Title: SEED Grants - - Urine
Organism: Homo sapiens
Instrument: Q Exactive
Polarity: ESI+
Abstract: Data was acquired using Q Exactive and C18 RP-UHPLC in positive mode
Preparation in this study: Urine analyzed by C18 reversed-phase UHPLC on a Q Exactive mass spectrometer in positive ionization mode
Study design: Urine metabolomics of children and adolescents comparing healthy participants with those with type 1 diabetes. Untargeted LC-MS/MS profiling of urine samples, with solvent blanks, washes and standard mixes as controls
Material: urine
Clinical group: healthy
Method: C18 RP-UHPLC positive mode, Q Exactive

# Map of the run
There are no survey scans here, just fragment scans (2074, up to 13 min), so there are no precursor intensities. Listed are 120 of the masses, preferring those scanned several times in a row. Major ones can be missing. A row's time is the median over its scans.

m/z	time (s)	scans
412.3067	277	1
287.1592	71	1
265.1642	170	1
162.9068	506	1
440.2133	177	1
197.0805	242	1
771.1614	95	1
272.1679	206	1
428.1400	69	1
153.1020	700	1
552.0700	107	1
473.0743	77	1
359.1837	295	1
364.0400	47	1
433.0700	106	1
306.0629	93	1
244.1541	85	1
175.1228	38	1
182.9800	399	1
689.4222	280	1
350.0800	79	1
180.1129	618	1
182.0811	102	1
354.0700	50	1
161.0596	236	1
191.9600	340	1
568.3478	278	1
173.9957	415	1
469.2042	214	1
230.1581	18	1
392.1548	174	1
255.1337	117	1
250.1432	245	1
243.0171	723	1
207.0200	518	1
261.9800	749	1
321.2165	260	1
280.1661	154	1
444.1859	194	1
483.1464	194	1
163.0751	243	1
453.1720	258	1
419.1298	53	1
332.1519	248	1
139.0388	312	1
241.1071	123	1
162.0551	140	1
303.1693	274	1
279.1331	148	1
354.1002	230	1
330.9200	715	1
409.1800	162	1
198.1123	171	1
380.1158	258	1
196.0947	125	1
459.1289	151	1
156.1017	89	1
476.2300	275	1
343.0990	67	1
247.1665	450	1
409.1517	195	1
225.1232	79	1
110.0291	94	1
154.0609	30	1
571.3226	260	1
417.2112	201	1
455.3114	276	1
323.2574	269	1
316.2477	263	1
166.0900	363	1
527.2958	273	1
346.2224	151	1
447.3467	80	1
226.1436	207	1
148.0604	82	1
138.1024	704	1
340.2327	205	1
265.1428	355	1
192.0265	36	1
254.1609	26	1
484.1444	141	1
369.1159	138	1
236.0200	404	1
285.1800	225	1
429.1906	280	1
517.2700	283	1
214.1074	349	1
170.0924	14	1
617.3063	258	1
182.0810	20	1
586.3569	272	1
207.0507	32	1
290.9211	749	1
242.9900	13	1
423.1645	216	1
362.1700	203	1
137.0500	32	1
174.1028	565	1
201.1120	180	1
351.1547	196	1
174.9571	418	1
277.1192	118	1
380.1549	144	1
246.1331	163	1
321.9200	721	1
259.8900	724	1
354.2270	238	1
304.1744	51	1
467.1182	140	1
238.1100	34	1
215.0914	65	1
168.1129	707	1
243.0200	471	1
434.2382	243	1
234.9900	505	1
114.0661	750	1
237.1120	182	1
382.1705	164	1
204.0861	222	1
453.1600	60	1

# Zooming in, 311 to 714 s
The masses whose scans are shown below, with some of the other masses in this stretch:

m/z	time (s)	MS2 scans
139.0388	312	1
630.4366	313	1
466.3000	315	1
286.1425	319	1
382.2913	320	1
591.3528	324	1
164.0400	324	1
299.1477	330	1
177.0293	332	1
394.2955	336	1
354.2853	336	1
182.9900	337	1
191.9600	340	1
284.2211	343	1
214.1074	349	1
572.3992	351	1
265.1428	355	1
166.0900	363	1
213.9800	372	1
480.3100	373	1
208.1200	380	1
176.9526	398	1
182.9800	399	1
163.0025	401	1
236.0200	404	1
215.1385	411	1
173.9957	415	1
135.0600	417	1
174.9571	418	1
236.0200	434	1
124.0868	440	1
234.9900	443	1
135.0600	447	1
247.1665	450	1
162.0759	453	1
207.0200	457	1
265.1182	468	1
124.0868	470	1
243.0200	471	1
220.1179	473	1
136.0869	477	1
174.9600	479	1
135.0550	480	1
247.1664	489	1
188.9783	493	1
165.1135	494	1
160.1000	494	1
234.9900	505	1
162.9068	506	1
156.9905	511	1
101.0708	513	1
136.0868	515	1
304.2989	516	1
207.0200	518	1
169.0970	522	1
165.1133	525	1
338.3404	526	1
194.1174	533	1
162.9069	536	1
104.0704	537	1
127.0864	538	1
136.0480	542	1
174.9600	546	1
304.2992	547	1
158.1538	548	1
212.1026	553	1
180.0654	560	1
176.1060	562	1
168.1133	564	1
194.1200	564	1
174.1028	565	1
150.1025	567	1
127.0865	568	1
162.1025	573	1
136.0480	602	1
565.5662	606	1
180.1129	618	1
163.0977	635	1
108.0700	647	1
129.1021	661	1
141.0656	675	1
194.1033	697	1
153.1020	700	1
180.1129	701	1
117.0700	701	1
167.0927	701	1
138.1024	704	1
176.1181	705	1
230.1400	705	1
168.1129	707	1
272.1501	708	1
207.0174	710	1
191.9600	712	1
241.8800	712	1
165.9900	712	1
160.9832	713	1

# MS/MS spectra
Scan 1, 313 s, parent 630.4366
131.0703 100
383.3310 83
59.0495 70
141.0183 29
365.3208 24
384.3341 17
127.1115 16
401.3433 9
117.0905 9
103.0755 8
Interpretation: Tentative formulas, best first: C37H60NO7+, score 0.67. Under C37H60NO7+: assigned product ions: 383.3310 C27H43O+, 365.3208 C27H41+, 141.0183 C6H5O4+, 131.0703 C6H11O3+, 127.1115 C8H15O+, 117.0905 C6H13O2+, 103.0755 C5H11O2+, 59.0495 C3H7O+. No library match.

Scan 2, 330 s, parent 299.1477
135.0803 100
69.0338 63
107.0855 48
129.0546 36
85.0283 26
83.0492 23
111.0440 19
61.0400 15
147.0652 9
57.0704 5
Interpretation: Likely formula C15H22O6 ([M+H]+, ion C15H23O6+).
Assigned peaks:
- 147.0652: C6H11O4+
- 135.0803: C9H11O+
- 129.0546: C6H9O3+
- 111.0440: C6H7O2+
- 107.0855: C8H11+
- 85.0283: C4H5O2+
- 83.0492: C5H7O+
- 69.0338: C4H5O+
- 57.0704: C4H9+
Candidates for C15H22O6 [M+H]+, with the chance of each:
- Cc1ccc(C2OCC(O)C(C(O)C(O)CO)O2)cc1C, p=0.14
- Cc1ccc(C2OC(CO)C(O)C(C(O)CO)O2)cc1C, p=0.11
- Cc1ccc(C2OCC(O)C(C(O)C(O)CO)O2)c(C)c1, p=0.05
- not listed, p=0.70

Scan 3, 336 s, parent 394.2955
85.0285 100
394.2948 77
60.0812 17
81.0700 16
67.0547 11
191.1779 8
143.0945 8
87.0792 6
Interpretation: Composition C23H40NO4+; not identified further. Class: Fatty Acyls.
Assigned peaks:
- 394.2948: C23H40NO4+ precursor
- 85.0285: C4H5O2+
- 81.0700: C6H9+
- 67.0547: C5H7+
- 60.0812: C3H10N+

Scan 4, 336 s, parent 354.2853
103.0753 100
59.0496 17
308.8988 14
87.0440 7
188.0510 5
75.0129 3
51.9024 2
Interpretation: Likely formula C17H36O6 ([M+NH4]+, ion C17H40NO6+). Class: Organooxygen compounds.
Assigned peaks:
- 103.0753: C5H11O2+
- 87.0440: C4H7O2+
- 59.0496: C3H7O+
Candidates for C17H36O6 [M+NH4]+, with the chance of each:
- CCCCOCCOCCOCOCCOCCOCCCC, p=0.28
- not listed, p=0.72

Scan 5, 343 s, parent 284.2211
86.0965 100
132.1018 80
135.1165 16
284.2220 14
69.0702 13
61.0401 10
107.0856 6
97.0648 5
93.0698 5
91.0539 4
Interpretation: Likely formula C16H29NO3 ([M+H]+, ion C16H30NO3+). Class: Carboxylic acids and derivatives.
Assigned peaks:
- 284.2220: C16H30NO3+ precursor
- 135.1165: C10H15+
- 132.1018: C6H14NO2+
- 107.0856: C8H11+
- 97.0648: C6H9O+
- 93.0698: C7H9+
- 86.0965: C5H12N+
- 69.0702: C5H9+

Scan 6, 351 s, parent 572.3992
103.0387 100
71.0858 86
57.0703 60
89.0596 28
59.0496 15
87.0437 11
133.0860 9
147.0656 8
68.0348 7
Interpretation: Likely formula C27H54O11 ([M+NH4]+, ion C27H58NO11+).
Assigned peaks:
- 147.0656: C6H11O4+
- 133.0860: C6H13O3+
- 103.0387: C4H7O3+
- 89.0596: C4H9O2+
- 87.0437: C4H7O2+
- 71.0858: C5H11+
- 59.0496: C3H7O+
- 57.0703: C4H9+
Candidates for C27H54O11 [M+NH4]+, with the chance of each:
- CCCCCCCCCOCCOCCOCCOCCOCCOCCOCCOCCOCC(=O)O (in silico), p=0.21
- not listed, p=0.79

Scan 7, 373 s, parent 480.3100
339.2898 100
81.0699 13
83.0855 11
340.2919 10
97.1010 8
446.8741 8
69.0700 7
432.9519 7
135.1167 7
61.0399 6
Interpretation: Level 3: LPE 18:1 | C23H46NO7P | [M+H]+.
Assigned peaks:
- 339.2898: C21H39O3+
- 135.1167: C10H15+
- 97.1010: C7H13+
- 83.0855: C6H11+
- 81.0699: C6H9+
- 69.0700: C5H9+

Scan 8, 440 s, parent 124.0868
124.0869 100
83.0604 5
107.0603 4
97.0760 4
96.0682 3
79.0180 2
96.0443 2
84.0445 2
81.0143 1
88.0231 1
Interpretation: Composition C6H10N3+; not identified further. Class: Diazines.
Assigned peaks:
- 124.0869: C6H10N3+ precursor
- 107.0603: C6H7N2+
- 97.0760: C5H9N2+
- 83.0604: C4H7N2+

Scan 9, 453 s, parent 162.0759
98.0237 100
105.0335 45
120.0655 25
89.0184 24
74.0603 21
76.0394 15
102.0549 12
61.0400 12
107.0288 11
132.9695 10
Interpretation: Likely formula C6H11NO4 ([M+H]+, ion C6H12NO4+).
Assigned peaks:
- 120.0655: C4H10NO3+
- 102.0549: C4H8NO2+
- 98.0237: C4H4NO2+
- 76.0394: C2H6NO2+
- 74.0603: C3H8NO+
Candidates for C6H11NO4 [M+H]+, with the chance of each:
- N-acetyl-threonine, CC(=O)NC(C(=O)O)C(C)O, p=0.06
- 3-hydroxybutyroyl glycine, CC(O)CC(=O)NCC(=O)O, p=0.04
- not listed, p=0.90

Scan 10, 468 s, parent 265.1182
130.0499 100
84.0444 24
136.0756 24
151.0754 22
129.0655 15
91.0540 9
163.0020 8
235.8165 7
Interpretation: Neutral formula C13H16N2O4 ([M+H]+); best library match Phenylacetylglutamine, SMILES NC(=O)CCC(NC(=O)Cc1ccccc1)C(=O)O. A positional isomer or stereoisomer could give the same spectrum. Class: Organic acids and derivatives / Carboxylic acids and derivatives.
Assigned peaks:
- 136.0756: C8H10NO+ (*NC(=O)Cc1ccccc1)
- 130.0499: C5H8NO3+ (*C(CCC(N)=O)C(=O)O)
- 129.0655: C5H9N2O2+
- 91.0540: C7H7+ benzyl/tropylium
- 84.0444: C4H6NO+

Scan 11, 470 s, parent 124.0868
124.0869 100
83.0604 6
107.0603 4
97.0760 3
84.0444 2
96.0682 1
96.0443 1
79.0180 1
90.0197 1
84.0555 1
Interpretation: Composition C6H10N3+; not identified further. Class: Diazines.
Assigned peaks:
- 124.0869: C6H10N3+ precursor
- 107.0603: C6H7N2+
- 97.0760: C5H9N2+
- 84.0555: C3H6N3+
- 83.0604: C4H7N2+

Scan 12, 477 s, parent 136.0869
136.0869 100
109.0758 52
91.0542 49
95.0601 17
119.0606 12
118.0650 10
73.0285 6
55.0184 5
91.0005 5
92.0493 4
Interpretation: Composition C7H10N3+; not identified further.
Assigned peaks:
- 136.0869: C7H10N3+ precursor
- 119.0606: C7H7N2+
- 109.0758: C6H9N2+
- 95.0601: C5H7N2+
- 92.0493: C6H6N+

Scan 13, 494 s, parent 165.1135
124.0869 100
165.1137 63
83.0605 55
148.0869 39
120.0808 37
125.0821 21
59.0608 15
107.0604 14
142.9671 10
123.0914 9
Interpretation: Composition C8H13N4+; not identified further.
Assigned peaks:
- 165.1137: C8H13N4+ precursor
- 148.0869: C8H10N3+
- 125.0821: C5H9N4+
- 124.0869: C6H10N3+
- 123.0914: C7H11N2+
- 107.0604: C6H7N2+
- 83.0605: C4H7N2+
- 59.0608: C2H7N2+

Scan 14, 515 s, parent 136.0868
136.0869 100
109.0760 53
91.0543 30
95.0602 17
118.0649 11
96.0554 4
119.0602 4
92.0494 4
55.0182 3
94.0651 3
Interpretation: Composition C7H10N3+; not identified further.
Assigned peaks:
- 136.0869: C7H10N3+ precursor
- 119.0602: C7H7N2+
- 109.0760: C6H9N2+
- 96.0554: C4H6N3+
- 95.0602: C5H7N2+
- 94.0651: C6H8N+
- 92.0494: C6H6N+

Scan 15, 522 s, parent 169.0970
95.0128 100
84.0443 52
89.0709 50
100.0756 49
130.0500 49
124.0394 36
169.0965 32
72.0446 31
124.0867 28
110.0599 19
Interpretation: Likely formula C8H12N2O2 ([M+H]+, ion C8H13N2O2+).
Assigned peaks:
- 169.0965: C8H13N2O2+ precursor
- 124.0394: C6H6NO2+
- 110.0599: C6H8NO+
- 100.0756: C5H10NO+
- 95.0128: C5H3O2+
- 89.0709: C3H9N2O+
- 84.0443: C4H6NO+
- 72.0446: C3H6NO+
Candidates for C8H12N2O2 [M+H]+, with the chance of each:
- N-(3-aminopropyl)furan-2-carboxamide, NCCCNC(=O)c1ccco1, p=0.26
- not listed, p=0.74

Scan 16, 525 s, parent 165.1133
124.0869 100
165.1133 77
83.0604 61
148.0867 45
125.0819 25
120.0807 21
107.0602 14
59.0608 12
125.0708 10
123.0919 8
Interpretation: Composition C8H13N4+; not identified further.
Assigned peaks:
- 165.1133: C8H13N4+ precursor
- 148.0867: C8H10N3+
- 125.0819: C5H9N4+
- 124.0869: C6H10N3+
- 123.0919: C7H11N2+
- 107.0602: C6H7N2+
- 83.0604: C4H7N2+
- 59.0608: C2H7N2+

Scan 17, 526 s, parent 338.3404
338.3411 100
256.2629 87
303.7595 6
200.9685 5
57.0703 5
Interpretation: Composition C22H44NO+; not identified further.
Assigned peaks:
- 338.3411: C22H44NO+ precursor
- 256.2629: C16H34NO+
- 57.0703: C4H9+
Candidates for C22H43NO [M+H]+, with the chance of each:
- N-cyclohexylhexadecanamide, CCCCCCCCCCCCCCCC(=O)NC1CCCCC1, p=0.40
- not listed, p=0.60

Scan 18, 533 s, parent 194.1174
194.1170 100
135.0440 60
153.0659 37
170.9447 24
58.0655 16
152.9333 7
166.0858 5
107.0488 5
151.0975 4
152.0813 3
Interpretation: Composition C11H16NO2+; not identified further.
Assigned peaks:
- 194.1170: C11H16NO2+ precursor
- 166.0858: C9H12NO2+
- 135.0440: C8H7O2+
- 107.0488: C7H7O+
- 58.0655: C3H8N+

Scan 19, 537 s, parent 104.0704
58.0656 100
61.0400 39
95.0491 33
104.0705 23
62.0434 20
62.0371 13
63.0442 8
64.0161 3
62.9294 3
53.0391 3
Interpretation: Likely formula C4H9NO2 ([M+H]+, ion C4H10NO2+). Class: Carboxylic acids and derivatives.
Assigned peaks:
- 104.0705: C4H10NO2+ precursor
- 58.0656: C3H8N+
Candidates for C4H9NO2 [M+H]+, with the chance of each:
- 2-aminobutyric acid, CCC(N)C(=O)O, p=0.22
- Dimethylglycine, CN(C)CC(=O)O, p=0.08
- not listed, p=0.70

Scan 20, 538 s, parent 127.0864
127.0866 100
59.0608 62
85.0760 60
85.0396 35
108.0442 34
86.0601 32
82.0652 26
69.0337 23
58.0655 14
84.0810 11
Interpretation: Composition C6H11N2O+; not identified further.
Assigned peaks:
- 127.0866: C6H11N2O+ precursor
- 86.0601: C4H8NO+
- 85.0760: C4H9N2+
- 85.0396: C3H5N2O+
- 84.0810: C5H10N+
- 82.0652: C5H8N+
- 69.0337: C4H5O+
- 59.0608: C2H7N2+
- 58.0655: C3H8N+

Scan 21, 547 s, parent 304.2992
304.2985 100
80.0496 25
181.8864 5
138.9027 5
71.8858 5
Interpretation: Composition C21H38N+; not identified further. Class: Pyridines and derivatives.
Assigned peaks:
- 304.2985: C21H38N+ precursor
- 80.0496: C5H6N+

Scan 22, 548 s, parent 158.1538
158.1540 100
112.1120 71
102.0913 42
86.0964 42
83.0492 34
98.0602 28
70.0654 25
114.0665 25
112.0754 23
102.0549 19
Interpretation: Likely formula C9H19NO ([M+H]+, ion C9H20NO+).
Assigned peaks:
- 158.1540: C9H20NO+ precursor
- 112.1120: C7H14N+
- 102.0913: C5H12NO+
- 86.0964: C5H12N+
- 83.0492: C5H7O+
- 70.0654: C4H8N+

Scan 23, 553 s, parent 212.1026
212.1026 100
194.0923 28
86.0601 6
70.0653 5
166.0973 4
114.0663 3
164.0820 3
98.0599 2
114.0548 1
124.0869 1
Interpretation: Likely formula C9H13N3O3 ([M+H]+, ion C9H14N3O3+).
Assigned peaks:
- 212.1026: C9H14N3O3+ precursor
- 194.0923: C9H12N3O2+
- 166.0973: C8H12N3O+
- 164.0820: C8H10N3O+
- 114.0663: C4H8N3O+
- 98.0599: C5H8NO+
- 86.0601: C4H8NO+
- 70.0653: C4H8N+

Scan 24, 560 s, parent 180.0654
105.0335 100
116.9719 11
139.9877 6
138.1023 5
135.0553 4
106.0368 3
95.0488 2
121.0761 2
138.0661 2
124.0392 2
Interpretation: Composition C9H10NO3+; not identified further. Class: Benzene and substituted derivatives.
Assigned peaks:
- 105.0335: C7H5O+

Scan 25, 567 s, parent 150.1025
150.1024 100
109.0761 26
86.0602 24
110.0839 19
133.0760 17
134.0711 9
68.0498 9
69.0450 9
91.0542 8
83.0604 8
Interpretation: Composition C8H12N3+; not identified further.
Assigned peaks:
- 150.1024: C8H12N3+ precursor
- 134.0711: C7H8N3+
- 133.0760: C8H9N2+
- 109.0761: C6H9N2+
- 91.0542: C7H7+
- 83.0604: C4H7N2+
- 69.0450: C3H5N2+
- 68.0498: C4H6N+

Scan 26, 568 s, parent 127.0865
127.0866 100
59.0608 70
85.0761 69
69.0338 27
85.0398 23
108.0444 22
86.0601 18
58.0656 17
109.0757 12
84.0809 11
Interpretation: Composition C6H11N2O+; not identified further.
Assigned peaks:
- 127.0866: C6H11N2O+ precursor
- 109.0757: C6H9N2+
- 86.0601: C4H8NO+
- 85.0761: C4H9N2+
- 85.0398: C3H5N2O+
- 84.0809: C5H10N+
- 69.0338: C4H5O+
- 59.0608: C2H7N2+
- 58.0656: C3H8N+

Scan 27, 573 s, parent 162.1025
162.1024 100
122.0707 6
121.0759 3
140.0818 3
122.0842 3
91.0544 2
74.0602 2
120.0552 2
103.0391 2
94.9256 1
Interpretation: Composition C9H12N3+; not identified further.
Assigned peaks:
- 162.1024: C9H12N3+ precursor
- 122.0842: C7H10N2+•
- 122.0707: C6H8N3+
- 121.0759: C7H9N2+
- 120.0552: C6H6N3+
- 91.0544: C7H7+

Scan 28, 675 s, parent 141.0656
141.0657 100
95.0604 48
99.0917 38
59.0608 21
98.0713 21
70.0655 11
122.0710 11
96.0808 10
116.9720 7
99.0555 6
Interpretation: Likely formula C6H8N2O2 ([M+H]+, ion C6H9N2O2+).
Assigned peaks:
- 141.0657: C6H9N2O2+ precursor
- 99.0555: C4H7N2O+
- 95.0604: C5H7N2+
- 70.0655: C4H8N+
- 59.0608: C2H7N2+
Candidates for C6H8N2O2 [M+H]+, with the chance of each:
- Methylimidazoleacetic acid, Cn1cnc(CC(=O)O)c1, p=0.45
- imidazole propionate, O=C(O)CCc1c[nH]cn1, p=0.08
- not listed, p=0.47

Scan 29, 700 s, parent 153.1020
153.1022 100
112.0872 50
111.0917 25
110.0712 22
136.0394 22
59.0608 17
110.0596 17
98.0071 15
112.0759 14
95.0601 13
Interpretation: Composition C8H13N2O+; not identified further. Another ion of the same compound would help confirm this.
Assigned peaks:
- 153.1022: C8H13N2O+ precursor
- 112.0759: C6H10NO+
- 111.0917: C6H11N2+
- 110.0596: C6H8NO+
- 95.0601: C5H7N2+
- 59.0608: C2H7N2+

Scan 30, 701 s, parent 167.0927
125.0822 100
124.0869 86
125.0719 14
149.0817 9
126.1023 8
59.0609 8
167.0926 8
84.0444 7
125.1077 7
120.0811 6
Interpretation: Composition C7H11N4O+; not identified further.
Assigned peaks:
- 167.0926: C7H11N4O+ precursor
- 149.0817: C7H9N4+
- 125.0822: C5H9N4+
- 124.0869: C6H10N3+
- 84.0444: C4H6NO+
- 59.0609: C2H7N2+

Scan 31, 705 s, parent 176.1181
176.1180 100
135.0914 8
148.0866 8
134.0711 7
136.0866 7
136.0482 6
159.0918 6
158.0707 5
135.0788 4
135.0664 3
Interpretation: Composition C10H14N3+; not identified further.
Assigned peaks:
- 176.1180: C10H14N3+ precursor
- 159.0918: C10H11N2+
- 148.0866: C8H10N3+
- 136.0866: C7H10N3+
- 135.0914: C8H11N2+
- 135.0788: C7H9N3+•
- 134.0711: C7H8N3+

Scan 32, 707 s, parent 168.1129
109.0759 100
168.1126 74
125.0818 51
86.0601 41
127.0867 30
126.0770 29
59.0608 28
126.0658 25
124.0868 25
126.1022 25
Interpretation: Composition C8H14N3O+; not identified further.
Assigned peaks:
- 168.1126: C8H14N3O+ precursor
- 127.0867: C6H11N2O+
- 126.1022: C6H12N3+
- 126.0658: C5H8N3O+
- 124.0868: C6H10N3+
- 109.0759: C6H9N2+
- 86.0601: C4H8NO+
- 59.0608: C2H7N2+

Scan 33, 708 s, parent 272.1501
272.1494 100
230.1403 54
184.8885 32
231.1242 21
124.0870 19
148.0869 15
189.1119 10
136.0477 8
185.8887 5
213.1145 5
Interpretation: Composition C14H18N5O+; not identified further. Another ion of the same compound would help confirm this.
Assigned peaks:
- 272.1494: C14H18N5O+ precursor
- 231.1242: C12H15N4O+
- 230.1403: C12H16N5+
- 148.0869: C8H10N3+
- 124.0870: C6H10N3+

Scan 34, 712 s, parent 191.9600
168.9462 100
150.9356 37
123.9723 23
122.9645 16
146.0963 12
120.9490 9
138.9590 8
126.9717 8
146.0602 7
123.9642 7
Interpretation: Reads as inorganic or metal-containing ion.

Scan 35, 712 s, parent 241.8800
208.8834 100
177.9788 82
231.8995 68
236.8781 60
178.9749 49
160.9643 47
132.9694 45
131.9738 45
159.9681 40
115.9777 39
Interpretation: Reads as inorganic or metal-containing ion.

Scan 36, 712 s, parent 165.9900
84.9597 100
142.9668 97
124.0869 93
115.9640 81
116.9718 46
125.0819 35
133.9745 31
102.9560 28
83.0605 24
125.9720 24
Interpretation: Reads as inorganic or metal-containing ion. This scan alone may not settle the call.

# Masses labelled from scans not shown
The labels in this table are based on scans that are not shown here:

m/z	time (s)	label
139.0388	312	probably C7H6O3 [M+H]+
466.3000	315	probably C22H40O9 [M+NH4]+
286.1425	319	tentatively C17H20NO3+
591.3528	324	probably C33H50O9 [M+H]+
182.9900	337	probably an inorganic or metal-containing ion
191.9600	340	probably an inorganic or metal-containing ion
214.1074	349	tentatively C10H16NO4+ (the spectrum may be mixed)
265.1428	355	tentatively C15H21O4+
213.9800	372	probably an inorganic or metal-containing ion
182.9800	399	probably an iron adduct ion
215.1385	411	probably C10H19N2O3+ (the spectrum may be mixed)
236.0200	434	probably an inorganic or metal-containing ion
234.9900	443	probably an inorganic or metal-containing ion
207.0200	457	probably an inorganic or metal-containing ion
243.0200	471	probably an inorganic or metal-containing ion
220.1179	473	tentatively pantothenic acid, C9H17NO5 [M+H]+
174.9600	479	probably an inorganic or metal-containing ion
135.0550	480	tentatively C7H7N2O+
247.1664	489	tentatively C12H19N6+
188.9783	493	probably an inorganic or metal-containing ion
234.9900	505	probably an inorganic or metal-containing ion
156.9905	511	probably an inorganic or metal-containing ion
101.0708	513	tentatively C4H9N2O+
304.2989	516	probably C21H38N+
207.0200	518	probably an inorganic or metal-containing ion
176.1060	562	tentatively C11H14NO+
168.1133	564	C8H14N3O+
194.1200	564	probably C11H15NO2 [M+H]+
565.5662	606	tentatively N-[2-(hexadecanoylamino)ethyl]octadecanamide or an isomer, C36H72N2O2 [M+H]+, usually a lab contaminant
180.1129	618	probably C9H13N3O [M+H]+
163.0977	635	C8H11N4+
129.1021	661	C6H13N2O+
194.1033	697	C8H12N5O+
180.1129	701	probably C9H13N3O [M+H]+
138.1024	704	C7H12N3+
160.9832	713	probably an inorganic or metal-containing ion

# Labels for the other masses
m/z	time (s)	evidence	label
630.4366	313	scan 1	unknown
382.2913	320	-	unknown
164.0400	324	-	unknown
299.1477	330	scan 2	probably C15H22O6 [M+H]+
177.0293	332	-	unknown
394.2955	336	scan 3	C23H40NO4+
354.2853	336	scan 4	probably C17H36O6 [M+NH4]+
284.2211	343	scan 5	probably C16H29NO3 [M+H]+
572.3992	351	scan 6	probably C27H54O11 [M+NH4]+
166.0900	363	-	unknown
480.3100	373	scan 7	LPE 18:1, C23H46NO7P [M+H]+
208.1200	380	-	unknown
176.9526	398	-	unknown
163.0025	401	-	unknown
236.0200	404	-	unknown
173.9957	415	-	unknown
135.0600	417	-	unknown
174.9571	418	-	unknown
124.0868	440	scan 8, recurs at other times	C6H10N3+ (perhaps background, or a peak's tail)
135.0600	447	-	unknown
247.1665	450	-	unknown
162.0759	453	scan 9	probably C6H11NO4 [M+H]+
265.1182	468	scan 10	putatively Phenylacetylglutamine, C13H16N2O4 [M+H]+
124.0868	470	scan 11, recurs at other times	C6H10N3+ (perhaps background, or a peak's tail)
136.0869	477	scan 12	C7H10N3+
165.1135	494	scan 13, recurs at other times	C8H13N4+ (perhaps background, or a peak's tail)
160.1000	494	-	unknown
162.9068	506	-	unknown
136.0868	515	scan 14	C7H10N3+
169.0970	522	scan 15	probably C8H12N2O2 [M+H]+
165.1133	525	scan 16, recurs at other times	C8H13N4+ (perhaps background, or a peak's tail)
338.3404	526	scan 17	C22H44NO+
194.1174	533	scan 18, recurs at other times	C11H16NO2+ (perhaps background, or a peak's tail)
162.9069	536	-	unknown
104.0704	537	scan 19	probably C4H9NO2 [M+H]+
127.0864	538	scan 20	C6H11N2O+
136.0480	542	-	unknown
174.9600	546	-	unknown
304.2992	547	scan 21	C21H38N+
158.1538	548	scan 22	probably C9H19NO [M+H]+
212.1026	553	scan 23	probably C9H13N3O3 [M+H]+
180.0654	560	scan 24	C9H10NO3+
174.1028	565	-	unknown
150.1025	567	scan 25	C8H12N3+
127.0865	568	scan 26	C6H11N2O+
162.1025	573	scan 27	C9H12N3+
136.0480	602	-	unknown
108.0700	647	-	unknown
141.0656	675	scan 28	probably C6H8N2O2 [M+H]+
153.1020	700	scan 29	probably C8H13N2O+
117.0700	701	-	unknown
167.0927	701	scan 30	C7H11N4O+
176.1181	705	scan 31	C10H14N3+
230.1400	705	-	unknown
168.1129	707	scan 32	C8H14N3O+
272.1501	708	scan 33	probably C14H18N5O+
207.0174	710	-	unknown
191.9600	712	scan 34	probably an inorganic or metal-containing ion
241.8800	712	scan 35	probably an inorganic or metal-containing ion
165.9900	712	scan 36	probably an inorganic or metal-containing ion